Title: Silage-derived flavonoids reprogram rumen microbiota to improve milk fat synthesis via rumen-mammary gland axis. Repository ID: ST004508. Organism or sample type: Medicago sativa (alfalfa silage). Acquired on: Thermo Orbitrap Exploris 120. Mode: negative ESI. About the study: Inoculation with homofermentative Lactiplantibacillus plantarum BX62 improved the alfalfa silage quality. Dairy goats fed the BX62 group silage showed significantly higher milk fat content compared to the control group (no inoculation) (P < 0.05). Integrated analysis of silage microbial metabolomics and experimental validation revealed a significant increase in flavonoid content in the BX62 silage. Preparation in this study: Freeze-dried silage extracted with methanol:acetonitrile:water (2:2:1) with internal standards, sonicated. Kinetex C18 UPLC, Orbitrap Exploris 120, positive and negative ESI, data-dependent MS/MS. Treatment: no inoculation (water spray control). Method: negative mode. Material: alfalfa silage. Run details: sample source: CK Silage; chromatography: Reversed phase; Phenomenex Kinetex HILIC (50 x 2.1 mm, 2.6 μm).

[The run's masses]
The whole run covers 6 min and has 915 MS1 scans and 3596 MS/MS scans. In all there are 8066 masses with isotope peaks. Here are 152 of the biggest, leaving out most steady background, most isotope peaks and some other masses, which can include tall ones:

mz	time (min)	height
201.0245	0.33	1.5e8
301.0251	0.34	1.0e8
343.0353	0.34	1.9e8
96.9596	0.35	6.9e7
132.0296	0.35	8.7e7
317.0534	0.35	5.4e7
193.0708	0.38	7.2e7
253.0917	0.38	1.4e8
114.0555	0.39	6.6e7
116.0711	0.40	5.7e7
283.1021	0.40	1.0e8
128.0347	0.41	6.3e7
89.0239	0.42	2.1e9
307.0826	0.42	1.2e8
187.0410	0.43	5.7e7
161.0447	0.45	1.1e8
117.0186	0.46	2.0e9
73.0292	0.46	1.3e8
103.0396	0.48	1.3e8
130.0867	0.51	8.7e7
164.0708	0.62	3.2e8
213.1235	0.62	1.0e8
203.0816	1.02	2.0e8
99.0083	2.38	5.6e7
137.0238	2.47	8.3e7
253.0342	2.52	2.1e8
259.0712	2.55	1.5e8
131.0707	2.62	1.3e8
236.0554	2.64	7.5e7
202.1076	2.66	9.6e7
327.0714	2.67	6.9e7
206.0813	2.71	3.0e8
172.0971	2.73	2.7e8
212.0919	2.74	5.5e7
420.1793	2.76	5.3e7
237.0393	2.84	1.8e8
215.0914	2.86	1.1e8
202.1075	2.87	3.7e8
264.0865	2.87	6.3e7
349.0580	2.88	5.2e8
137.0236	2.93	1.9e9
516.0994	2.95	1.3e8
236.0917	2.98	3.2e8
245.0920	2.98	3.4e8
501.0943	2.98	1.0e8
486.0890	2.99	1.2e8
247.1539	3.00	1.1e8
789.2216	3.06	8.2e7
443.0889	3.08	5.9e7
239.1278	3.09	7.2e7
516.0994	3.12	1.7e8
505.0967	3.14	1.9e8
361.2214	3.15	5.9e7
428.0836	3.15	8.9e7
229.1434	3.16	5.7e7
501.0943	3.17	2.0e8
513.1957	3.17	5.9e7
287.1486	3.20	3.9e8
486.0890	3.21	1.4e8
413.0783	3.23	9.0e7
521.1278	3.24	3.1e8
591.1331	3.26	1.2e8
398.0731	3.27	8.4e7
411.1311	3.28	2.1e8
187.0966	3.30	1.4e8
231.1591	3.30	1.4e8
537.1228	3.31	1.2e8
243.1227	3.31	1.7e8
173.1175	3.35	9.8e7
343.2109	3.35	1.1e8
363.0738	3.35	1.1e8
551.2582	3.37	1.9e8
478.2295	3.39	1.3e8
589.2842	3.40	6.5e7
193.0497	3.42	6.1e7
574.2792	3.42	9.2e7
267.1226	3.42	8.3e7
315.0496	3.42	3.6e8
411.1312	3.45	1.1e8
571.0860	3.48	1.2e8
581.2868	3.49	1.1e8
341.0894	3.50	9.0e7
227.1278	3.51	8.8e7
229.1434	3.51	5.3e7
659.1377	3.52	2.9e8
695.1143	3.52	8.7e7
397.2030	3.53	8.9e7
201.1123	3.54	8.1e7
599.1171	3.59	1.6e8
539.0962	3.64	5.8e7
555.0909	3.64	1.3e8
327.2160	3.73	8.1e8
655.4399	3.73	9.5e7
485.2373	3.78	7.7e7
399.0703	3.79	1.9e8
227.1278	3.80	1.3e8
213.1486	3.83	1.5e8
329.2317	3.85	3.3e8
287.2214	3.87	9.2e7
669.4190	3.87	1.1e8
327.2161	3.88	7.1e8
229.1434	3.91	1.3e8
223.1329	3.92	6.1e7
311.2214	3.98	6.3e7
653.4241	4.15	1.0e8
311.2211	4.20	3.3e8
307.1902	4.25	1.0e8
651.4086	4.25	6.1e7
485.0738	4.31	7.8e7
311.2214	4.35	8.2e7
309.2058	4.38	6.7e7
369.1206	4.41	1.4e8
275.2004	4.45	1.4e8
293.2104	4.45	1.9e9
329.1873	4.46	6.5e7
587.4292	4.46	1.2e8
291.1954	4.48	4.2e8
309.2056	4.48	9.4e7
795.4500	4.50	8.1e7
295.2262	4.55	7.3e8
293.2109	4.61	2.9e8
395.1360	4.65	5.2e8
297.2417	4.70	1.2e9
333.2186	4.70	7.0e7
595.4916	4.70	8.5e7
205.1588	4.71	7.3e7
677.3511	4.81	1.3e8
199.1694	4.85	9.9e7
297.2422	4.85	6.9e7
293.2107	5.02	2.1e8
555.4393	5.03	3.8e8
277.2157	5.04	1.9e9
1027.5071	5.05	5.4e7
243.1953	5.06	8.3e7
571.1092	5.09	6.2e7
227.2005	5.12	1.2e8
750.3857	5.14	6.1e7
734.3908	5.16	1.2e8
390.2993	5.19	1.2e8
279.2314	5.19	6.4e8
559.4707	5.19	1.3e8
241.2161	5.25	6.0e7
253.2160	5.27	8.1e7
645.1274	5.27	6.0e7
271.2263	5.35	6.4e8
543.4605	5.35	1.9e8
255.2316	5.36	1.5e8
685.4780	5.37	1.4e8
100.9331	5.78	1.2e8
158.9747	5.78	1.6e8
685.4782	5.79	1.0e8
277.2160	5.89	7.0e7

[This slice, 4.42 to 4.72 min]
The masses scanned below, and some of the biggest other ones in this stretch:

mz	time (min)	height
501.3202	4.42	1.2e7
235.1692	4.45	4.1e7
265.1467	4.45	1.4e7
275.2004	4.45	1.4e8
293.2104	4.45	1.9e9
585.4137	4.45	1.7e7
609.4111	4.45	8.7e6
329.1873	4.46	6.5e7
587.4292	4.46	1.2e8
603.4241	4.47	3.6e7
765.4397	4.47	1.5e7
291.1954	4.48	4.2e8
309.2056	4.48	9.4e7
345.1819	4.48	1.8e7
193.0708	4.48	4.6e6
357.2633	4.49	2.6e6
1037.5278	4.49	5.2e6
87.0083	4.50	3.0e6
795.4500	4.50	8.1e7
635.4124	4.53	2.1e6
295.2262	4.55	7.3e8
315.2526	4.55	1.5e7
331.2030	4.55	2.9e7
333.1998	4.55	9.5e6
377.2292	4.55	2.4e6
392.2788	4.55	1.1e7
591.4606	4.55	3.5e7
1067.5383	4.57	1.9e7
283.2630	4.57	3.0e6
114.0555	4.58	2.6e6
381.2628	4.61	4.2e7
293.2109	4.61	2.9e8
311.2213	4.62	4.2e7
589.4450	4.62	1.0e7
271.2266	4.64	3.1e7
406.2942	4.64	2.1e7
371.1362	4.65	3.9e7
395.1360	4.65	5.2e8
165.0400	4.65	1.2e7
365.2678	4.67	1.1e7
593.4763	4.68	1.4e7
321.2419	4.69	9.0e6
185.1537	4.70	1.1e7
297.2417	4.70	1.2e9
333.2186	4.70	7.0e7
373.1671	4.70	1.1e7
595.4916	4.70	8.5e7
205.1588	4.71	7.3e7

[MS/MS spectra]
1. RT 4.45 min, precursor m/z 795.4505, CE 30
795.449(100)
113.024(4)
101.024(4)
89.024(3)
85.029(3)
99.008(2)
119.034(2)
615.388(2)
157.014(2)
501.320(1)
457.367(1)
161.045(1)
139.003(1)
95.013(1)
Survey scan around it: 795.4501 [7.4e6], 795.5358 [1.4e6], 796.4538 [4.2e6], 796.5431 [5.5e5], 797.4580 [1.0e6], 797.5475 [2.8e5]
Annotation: Ion formula C42H67O14-; adduct and structure open. Likely class: Prenol lipids.
Peak assignments: 795.449 C42H67O14- (precursor) | 615.388 C36H55O8- | 501.320 C30H45O6- | 457.367 C30H49O3- | 161.045 C6H9O5- | 157.014 C6H5O5- | 119.034 C4H7O4- | 113.024 C5H5O3- | 101.024 C4H5O3- | 99.008 C4H3O3- | 95.013 C5H3O2- | 89.024 C3H5O3- | 85.029 C4H5O2-

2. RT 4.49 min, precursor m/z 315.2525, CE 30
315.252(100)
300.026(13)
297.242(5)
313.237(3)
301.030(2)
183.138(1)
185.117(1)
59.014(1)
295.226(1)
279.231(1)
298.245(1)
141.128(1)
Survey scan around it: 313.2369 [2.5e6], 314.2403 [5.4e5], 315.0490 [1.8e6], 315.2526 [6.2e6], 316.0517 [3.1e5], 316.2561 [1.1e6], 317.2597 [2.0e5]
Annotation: Ion formula C18H35O4-; adduct and structure open.

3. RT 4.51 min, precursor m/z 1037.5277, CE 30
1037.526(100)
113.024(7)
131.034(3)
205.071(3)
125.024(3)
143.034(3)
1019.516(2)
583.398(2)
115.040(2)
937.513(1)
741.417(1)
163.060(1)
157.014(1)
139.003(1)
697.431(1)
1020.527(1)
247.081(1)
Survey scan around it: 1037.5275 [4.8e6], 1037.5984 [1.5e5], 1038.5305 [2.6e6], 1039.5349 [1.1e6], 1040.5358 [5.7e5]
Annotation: C53H81O20-; most likely C53H82O20 as [M-H]-. No structure assigned. Likely class: Organooxygen compounds.
Peak assignments: 1037.526 C53H81O20- (precursor) | 1019.516 C53H79O19- loss of H2O | 937.513 C49H77O17- | 741.417 C42H61O11- | 697.431 C41H61O9- | 583.398 C36H55O6- | 247.081 C10H15O7- | 205.071 C8H13O6- | 163.060 C6H11O5- | 157.014 C6H5O5- | 143.034 C6H7O4- | 131.034 C5H7O4- | 125.024 C6H5O3- | 115.040 C5H7O3- | 113.024 C5H5O3-
Chance of each structure for C53H82O20 [M-H]-: 3-Rha(1-2)Ara(1-2)GluA-22-DDMP Soyasaponenol B (NMR), CC1=C(O)C(=O)CC(OC2CC(C)(C)CC3C4=CCC5C6(C)CCC(OC7OC(C(=O)O)C(O)C(O)C7OC7OCC(O)C(O)C7OC7OC(C)C(O)C(O)C7O)C(C)(CO)C6CCC5(C)C4(C)CCC23C)O1 (25%) | other (75%)

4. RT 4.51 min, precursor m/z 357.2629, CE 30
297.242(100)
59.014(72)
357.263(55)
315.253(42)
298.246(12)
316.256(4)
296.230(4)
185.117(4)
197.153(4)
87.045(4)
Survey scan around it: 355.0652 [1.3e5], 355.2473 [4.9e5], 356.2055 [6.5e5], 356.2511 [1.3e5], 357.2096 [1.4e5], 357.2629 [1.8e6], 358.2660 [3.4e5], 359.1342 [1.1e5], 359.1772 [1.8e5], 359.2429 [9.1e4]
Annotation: Ion formula C20H37O5-; adduct and structure open.
Peak assignments: 357.263 C20H37O5- (precursor) | 315.253 C18H35O4- loss of C2H2O | 297.242 C18H33O3- loss of C2H4O2 | 59.014 C2H3O2-

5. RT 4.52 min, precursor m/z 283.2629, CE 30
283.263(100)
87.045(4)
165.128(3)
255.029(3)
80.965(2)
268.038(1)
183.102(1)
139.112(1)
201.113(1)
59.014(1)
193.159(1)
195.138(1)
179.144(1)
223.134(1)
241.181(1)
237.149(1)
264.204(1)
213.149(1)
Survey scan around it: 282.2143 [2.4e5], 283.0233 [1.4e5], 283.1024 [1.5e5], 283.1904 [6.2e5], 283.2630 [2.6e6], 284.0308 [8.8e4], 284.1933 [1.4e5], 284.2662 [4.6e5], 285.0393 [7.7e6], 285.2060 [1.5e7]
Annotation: C18H35O2-; most likely C18H36O2 as [M-H]-. No structure assigned.

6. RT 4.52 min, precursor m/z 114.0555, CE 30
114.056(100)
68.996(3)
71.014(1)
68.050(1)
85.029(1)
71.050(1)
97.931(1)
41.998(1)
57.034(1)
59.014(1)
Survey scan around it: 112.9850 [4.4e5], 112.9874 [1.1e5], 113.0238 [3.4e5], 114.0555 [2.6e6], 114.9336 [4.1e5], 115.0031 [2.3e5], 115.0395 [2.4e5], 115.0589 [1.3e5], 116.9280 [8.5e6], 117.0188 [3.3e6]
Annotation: Ion formula C5H8NO2-; adduct and structure open. Likely class: Carboxylic acids and derivatives.
Peak assignments: 114.056 C5H8NO2- (precursor) | 85.029 C4H5O2- loss of CH3N | 71.050 C4H7O- loss of HNCO | 71.014 C3H3O2- loss of C2H5N | 68.050 C4H6N- loss of CH2O2 | 59.014 C2H3O2- loss of C3H5N | 57.034 C3H5O- loss of C2H3NO | 41.998 CNO- loss of C4H8O

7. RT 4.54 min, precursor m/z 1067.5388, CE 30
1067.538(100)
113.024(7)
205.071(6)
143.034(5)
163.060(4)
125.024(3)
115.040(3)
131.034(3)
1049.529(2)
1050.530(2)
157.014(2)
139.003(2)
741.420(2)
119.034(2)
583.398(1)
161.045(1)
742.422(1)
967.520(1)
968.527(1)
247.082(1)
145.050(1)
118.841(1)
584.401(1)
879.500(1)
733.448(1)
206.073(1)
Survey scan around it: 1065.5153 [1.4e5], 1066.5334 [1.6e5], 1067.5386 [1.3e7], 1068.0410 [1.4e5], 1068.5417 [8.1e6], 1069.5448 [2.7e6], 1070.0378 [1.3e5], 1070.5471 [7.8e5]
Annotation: Ion formula C54H83O21-; adduct and structure open. Likely class: Prenol lipids.
Peak assignments: 1067.538 C54H83O21- (precursor) | 1049.529 C54H81O20- loss of H2O | 741.420 C42H61O11- | 733.448 C41H65O11- | 247.082 C10H15O7- | 205.071 C8H13O6- | 163.060 C6H11O5- | 161.045 C6H9O5- | 157.014 C6H5O5- | 145.050 C6H9O4- | 143.034 C6H7O4- | 131.034 C5H7O4- | 125.024 C6H5O3- | 119.034 C4H7O4- | 115.040 C5H7O3- | 113.024 C5H5O3-

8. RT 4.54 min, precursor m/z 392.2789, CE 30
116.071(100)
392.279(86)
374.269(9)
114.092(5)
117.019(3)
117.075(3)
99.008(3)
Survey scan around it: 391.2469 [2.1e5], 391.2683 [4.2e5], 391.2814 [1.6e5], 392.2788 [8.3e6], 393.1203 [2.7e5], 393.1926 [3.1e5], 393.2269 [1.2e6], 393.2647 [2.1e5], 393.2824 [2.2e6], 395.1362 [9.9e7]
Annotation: C23H38NO4-; most likely C23H39NO4 as [M-H]-. No structure assigned. Likely class: Carboxylic acids and derivatives.
Peak assignments: 392.279 C23H38NO4- (precursor) | 374.269 C23H36NO3- loss of H2O | 116.071 C5H10NO2- | 114.092 C6H12NO-

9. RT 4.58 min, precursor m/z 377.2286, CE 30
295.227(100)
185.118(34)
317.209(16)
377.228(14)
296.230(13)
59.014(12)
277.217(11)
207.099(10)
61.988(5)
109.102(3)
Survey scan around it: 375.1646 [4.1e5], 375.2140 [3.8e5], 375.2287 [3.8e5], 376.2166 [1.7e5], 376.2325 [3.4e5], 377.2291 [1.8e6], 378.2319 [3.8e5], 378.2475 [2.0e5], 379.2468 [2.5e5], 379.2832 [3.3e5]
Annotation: C20H34NaO5-; most likely C20H36O5 as [M+Na-2H]-. No structure assigned. This ion alone may not settle the call.
Peak assignments: 377.228 C20H34NaO5- (precursor) | 317.209 C18H30NaO3- loss of C2H4O2 | 295.227 C18H31O3- loss of C2H3NaO2 | 277.217 C18H29O2- | 207.099 C10H16NaO3- | 185.118 C10H17O3- | 59.014 C2H3O2-

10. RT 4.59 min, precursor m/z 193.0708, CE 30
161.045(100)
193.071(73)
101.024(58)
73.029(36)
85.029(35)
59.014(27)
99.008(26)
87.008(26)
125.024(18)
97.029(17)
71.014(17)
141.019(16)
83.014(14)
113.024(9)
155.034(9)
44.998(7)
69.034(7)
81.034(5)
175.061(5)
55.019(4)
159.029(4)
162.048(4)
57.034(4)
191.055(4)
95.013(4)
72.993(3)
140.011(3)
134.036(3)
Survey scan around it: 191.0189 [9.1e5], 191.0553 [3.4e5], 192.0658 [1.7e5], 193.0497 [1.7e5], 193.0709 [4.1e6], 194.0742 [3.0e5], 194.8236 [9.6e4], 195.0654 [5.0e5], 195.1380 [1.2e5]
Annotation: Tentative: Quebrachitol (C7H14O6, [M-H]-), COC1C(O)C(O)C(O)C(O)C1O, or a close isomer. A positional isomer or stereoisomer could give the same spectrum. Belongs to Organooxygen compounds.
Peak assignments: 193.071 C7H13O6- (precursor) | 175.061 C7H11O5- loss of H2O | 161.045 C6H9O5- loss of CH4O | 159.029 C6H7O5- | 141.019 C6H5O4- | 125.024 C6H5O3- | 113.024 C5H5O3- | 101.024 C4H5O3- loss of C3H8O3 | 99.008 C4H3O3- | 97.029 C5H5O2- | 95.013 C5H3O2- | 87.008 C3H3O3- | 85.029 C4H5O2- | 83.014 C4H3O2- | 81.034 C5H5O- | 73.029 C3H5O2- | 72.993 C2HO3- | 71.014 C3H3O2- | 69.034 C4H5O- | 59.014 C2H3O2- | 57.034 C3H5O- | 55.019 C3H3O-

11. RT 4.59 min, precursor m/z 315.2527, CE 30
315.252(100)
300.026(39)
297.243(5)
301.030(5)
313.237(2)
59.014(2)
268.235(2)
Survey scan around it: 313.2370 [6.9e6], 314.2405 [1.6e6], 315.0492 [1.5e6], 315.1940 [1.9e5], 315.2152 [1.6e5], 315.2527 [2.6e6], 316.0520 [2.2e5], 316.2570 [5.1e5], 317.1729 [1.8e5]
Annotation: Ion formula C18H35O4-; adduct and structure open.

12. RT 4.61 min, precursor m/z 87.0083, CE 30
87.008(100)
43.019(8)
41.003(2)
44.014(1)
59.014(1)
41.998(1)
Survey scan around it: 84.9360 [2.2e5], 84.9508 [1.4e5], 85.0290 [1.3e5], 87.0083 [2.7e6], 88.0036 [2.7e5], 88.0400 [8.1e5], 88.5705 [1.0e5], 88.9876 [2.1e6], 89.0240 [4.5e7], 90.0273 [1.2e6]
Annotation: Ion formula C3H3O3-; adduct and structure open.
Peak assignments: 87.008 C3H3O3- (precursor) | 59.014 C2H3O2- loss of CO | 43.019 C2H3O- loss of CO2 | 41.003 C2HO- loss of CH2O2

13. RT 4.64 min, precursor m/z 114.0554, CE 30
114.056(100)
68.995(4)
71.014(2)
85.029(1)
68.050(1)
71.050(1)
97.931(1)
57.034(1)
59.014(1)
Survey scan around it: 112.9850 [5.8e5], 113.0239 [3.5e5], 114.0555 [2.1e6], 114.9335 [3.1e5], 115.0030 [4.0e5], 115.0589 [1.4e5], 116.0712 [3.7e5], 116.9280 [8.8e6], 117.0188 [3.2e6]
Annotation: Ion formula C5H8NO2-; adduct and structure open. Likely class: Carboxylic acids and derivatives.
Peak assignments: 114.056 C5H8NO2- (precursor) | 85.029 C4H5O2- loss of CH3N | 71.050 C4H7O- loss of HNCO | 71.014 C3H3O2- loss of C2H5N | 68.050 C4H6N- loss of CH2O2 | 59.014 C2H3O2- loss of C3H5N | 57.034 C3H5O- loss of C2H3NO

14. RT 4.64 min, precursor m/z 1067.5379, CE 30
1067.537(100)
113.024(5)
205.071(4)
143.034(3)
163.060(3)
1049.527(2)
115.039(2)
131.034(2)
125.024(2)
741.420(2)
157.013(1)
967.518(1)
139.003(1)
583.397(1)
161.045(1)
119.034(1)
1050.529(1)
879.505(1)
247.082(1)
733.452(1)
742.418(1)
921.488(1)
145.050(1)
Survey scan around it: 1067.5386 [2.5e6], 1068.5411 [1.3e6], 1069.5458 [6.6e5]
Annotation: Likely Soyasaponin bg, CC1=C(O)C(=O)CC(OC2CC(C)(C)CC3C4=CCC5C6(C)CCC(OC7OC(C(=O)O)C(O)C(O)C7OC7OC(CO)C(O)C(O)C7OC7OC(C)C(O)C(O)C7O)C(C)(CO)C6CCC5(C)C4(C)CCC23C)O1 or a close isomer (C54H84O21, [M-H]-). Likely class: Prenol lipids.
Peak assignments: 1067.537 C54H83O21- (precursor) | 1049.527 C54H81O20- loss of H2O | 879.505 C47H75O15- | 741.420 C42H61O11- | 733.452 C41H65O11- | 247.082 C10H15O7- | 205.071 C8H13O6- | 163.060 C6H11O5- | 161.045 C6H9O5- | 157.013 C6H5O5- | 145.050 C6H9O4- | 143.034 C6H7O4- | 131.034 C5H7O4- | 125.024 C6H5O3- | 119.034 C4H7O4- | 115.039 C5H7O3- | 113.024 C5H5O3-

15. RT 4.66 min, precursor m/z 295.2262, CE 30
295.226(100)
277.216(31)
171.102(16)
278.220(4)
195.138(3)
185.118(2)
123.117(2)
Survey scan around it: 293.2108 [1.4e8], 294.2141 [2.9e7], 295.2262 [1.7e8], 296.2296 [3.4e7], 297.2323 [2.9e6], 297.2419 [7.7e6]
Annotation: Ion formula C18H31O3-; adduct and structure open. Likely class: Fatty Acyls.
Peak assignments: 295.226 C18H31O3- (precursor) | 277.216 C18H29O2- loss of H2O | 195.138 C12H19O2- | 185.118 C10H17O3- | 171.102 C9H15O3- | 123.117 C9H15-

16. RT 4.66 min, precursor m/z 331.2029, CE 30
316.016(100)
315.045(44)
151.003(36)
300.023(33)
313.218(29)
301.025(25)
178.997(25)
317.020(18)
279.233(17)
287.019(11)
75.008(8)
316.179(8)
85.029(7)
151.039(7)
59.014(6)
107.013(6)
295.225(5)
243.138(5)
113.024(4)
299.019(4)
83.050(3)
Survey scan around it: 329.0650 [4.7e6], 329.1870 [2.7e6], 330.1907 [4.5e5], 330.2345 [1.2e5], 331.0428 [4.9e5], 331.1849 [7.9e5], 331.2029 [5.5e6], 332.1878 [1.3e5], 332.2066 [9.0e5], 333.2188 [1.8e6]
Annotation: Elutes with scan 15, and together they fit one molecule, C18H32O3, as [M-H]- there and [M+Cl]- here. So this ion is probably C18H32ClO3-.

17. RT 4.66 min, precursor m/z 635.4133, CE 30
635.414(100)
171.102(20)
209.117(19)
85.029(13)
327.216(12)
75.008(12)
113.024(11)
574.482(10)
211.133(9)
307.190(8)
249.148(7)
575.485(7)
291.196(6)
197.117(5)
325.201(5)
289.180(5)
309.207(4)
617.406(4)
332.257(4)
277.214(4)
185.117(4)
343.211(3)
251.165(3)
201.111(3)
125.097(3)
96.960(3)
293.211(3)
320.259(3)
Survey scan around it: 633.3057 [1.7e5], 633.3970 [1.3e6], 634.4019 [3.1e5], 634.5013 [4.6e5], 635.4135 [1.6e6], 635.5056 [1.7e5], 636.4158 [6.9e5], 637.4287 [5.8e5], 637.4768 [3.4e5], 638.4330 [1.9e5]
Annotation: Tentative composition C36H59O9-.
Peak assignments: 635.414 C36H59O9- (precursor) | 343.211 C18H31O6- | 327.216 C18H31O5- | 325.201 C18H29O5- | 307.190 C18H27O4- | 293.211 C18H29O3- | 291.196 C18H27O3- | 289.180 C18H25O3- | 251.165 C15H23O3- | 249.148 C15H21O3- | 211.133 C12H19O3- | 209.117 C12H17O3- | 197.117 C11H17O3- | 185.117 C10H17O3- | 171.102 C9H15O3- | 125.097 C8H13O- | 113.024 C5H5O3- | 85.029 C4H5O2- | 75.008 C2H3O3-

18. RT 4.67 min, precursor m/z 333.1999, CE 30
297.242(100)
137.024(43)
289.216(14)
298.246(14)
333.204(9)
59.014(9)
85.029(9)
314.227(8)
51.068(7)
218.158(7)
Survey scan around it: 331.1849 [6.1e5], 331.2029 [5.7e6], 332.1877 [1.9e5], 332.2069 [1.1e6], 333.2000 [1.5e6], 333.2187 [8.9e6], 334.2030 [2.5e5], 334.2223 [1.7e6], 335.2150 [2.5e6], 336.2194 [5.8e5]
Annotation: Small ions: 85.029 C4H5O2-, 59.014 C2H3O2-. No confident formula. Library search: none. The spectrum may be mixed.

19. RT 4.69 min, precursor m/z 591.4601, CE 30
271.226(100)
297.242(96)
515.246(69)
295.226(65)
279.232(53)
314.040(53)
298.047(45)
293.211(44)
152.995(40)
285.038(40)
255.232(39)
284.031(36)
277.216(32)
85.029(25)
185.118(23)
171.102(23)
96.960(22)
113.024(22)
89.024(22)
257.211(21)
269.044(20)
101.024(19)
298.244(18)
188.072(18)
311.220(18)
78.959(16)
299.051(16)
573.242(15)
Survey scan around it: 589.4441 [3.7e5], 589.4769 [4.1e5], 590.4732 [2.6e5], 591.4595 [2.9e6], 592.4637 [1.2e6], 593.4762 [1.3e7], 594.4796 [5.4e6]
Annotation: Comes out with scan 15, and together they fit one molecule, C18H32O3, as [M-H]- there and [2M-H]- here. That would make the ion C36H63O6-.
Peak assignments: 297.242 C18H33O3- | 295.226 C18H31O3- | 293.211 C18H29O3- | 279.232 C18H31O2- | 277.216 C18H29O2- | 271.226 C16H31O3- | 257.211 C15H29O3- | 255.232 C16H31O2- | 185.118 C10H17O3- | 171.102 C9H15O3- | 113.024 C5H5O3- | 101.024 C4H5O3- | 89.024 C3H5O3- | 85.029 C4H5O2-

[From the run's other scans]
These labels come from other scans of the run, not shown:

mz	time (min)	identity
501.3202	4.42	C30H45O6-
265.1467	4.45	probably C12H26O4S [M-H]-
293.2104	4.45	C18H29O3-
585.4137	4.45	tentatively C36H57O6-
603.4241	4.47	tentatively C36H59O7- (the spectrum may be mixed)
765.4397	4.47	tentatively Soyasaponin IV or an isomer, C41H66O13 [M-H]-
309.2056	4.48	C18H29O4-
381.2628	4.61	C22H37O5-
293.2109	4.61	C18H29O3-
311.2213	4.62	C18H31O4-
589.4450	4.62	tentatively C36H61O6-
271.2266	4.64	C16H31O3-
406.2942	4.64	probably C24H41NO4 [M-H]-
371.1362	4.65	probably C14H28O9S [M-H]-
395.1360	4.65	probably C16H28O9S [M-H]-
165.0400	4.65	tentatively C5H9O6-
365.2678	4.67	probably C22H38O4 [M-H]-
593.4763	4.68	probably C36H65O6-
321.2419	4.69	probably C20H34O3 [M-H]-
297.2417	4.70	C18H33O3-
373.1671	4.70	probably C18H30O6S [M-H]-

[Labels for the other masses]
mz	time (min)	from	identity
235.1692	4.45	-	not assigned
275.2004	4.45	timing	probably [M-H-H2O]- of the molecule that gives 293.2104 (C18H30O3)
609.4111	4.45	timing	probably [2M+Na-2H]- of the molecule that gives 293.2104 (C18H30O3)
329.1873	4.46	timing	probably [M+Cl]- of the molecule that gives 293.2104 (C18H30O3)
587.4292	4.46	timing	probably [2M-H]- of the molecule that gives 293.2104 (C18H30O3)
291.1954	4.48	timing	probably [M-H-H2O]- of the molecule that gives 309.2056 (C18H30O4)
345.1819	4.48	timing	probably [M+Cl]- of the molecule that gives 309.2056 (C18H30O4)
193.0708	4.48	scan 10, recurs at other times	tentatively Quebrachitol or an isomer, C7H14O6 [M-H]- (perhaps background, or a peak's tail)
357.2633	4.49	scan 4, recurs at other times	C20H37O5- (perhaps background, or a peak's tail)
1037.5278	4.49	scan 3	probably C53H82O20 [M-H]-
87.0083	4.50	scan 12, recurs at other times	C3H3O3- (perhaps background, or a peak's tail)
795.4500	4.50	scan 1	C42H67O14-
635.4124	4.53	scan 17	tentatively C36H59O9-
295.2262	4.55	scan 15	C18H31O3-, which with 331.2030, 377.2292 and 591.4606 fits [M-H]- of C18H32O3
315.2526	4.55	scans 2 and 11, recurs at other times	probably C18H35O4- (perhaps background, or a peak's tail)
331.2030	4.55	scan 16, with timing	probably [M+Cl]- of the molecule that gives 295.2262 (C18H32O3)
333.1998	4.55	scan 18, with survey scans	probably an isotope peak of 331.2030
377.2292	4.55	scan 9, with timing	probably [M-H+CH3COONa]- of the molecule that gives 295.2262 (C18H32O3)
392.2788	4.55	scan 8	probably C23H39NO4 [M-H]-
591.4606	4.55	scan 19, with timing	probably [2M-H]- of the molecule that gives 295.2262 (C18H32O3)
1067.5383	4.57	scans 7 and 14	likely Soyasaponin bg or an isomer, C54H84O21 [M-H]-
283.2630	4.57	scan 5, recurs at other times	probably C18H36O2 [M-H]- (perhaps background, or a peak's tail)
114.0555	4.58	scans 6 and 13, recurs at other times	C5H8NO2- (perhaps background, or a peak's tail)
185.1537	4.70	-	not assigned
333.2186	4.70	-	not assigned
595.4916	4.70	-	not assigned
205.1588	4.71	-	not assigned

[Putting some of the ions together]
- At 4.45 min, 5 masses probably come from one molecule, C18H30O3: 293.2104 [M-H]-, 329.1873 [M+Cl]-, 275.2004 [M-H-H2O]-, 587.4292 [2M-H]- and 609.4111 [2M+Na-2H]-.
- At 4.48 min, 3 masses probably come from one molecule, C18H30O4: 309.2056 [M-H]-, 345.1819 [M+Cl]- and 291.1954 [M-H-H2O]-.
- At 4.55 min, 4 masses probably come from one molecule, C18H32O3: 295.2262 [M-H]-, 331.2030 [M+Cl]-, 377.2292 [M-H+CH3COONa]- and 591.4606 [2M-H]-.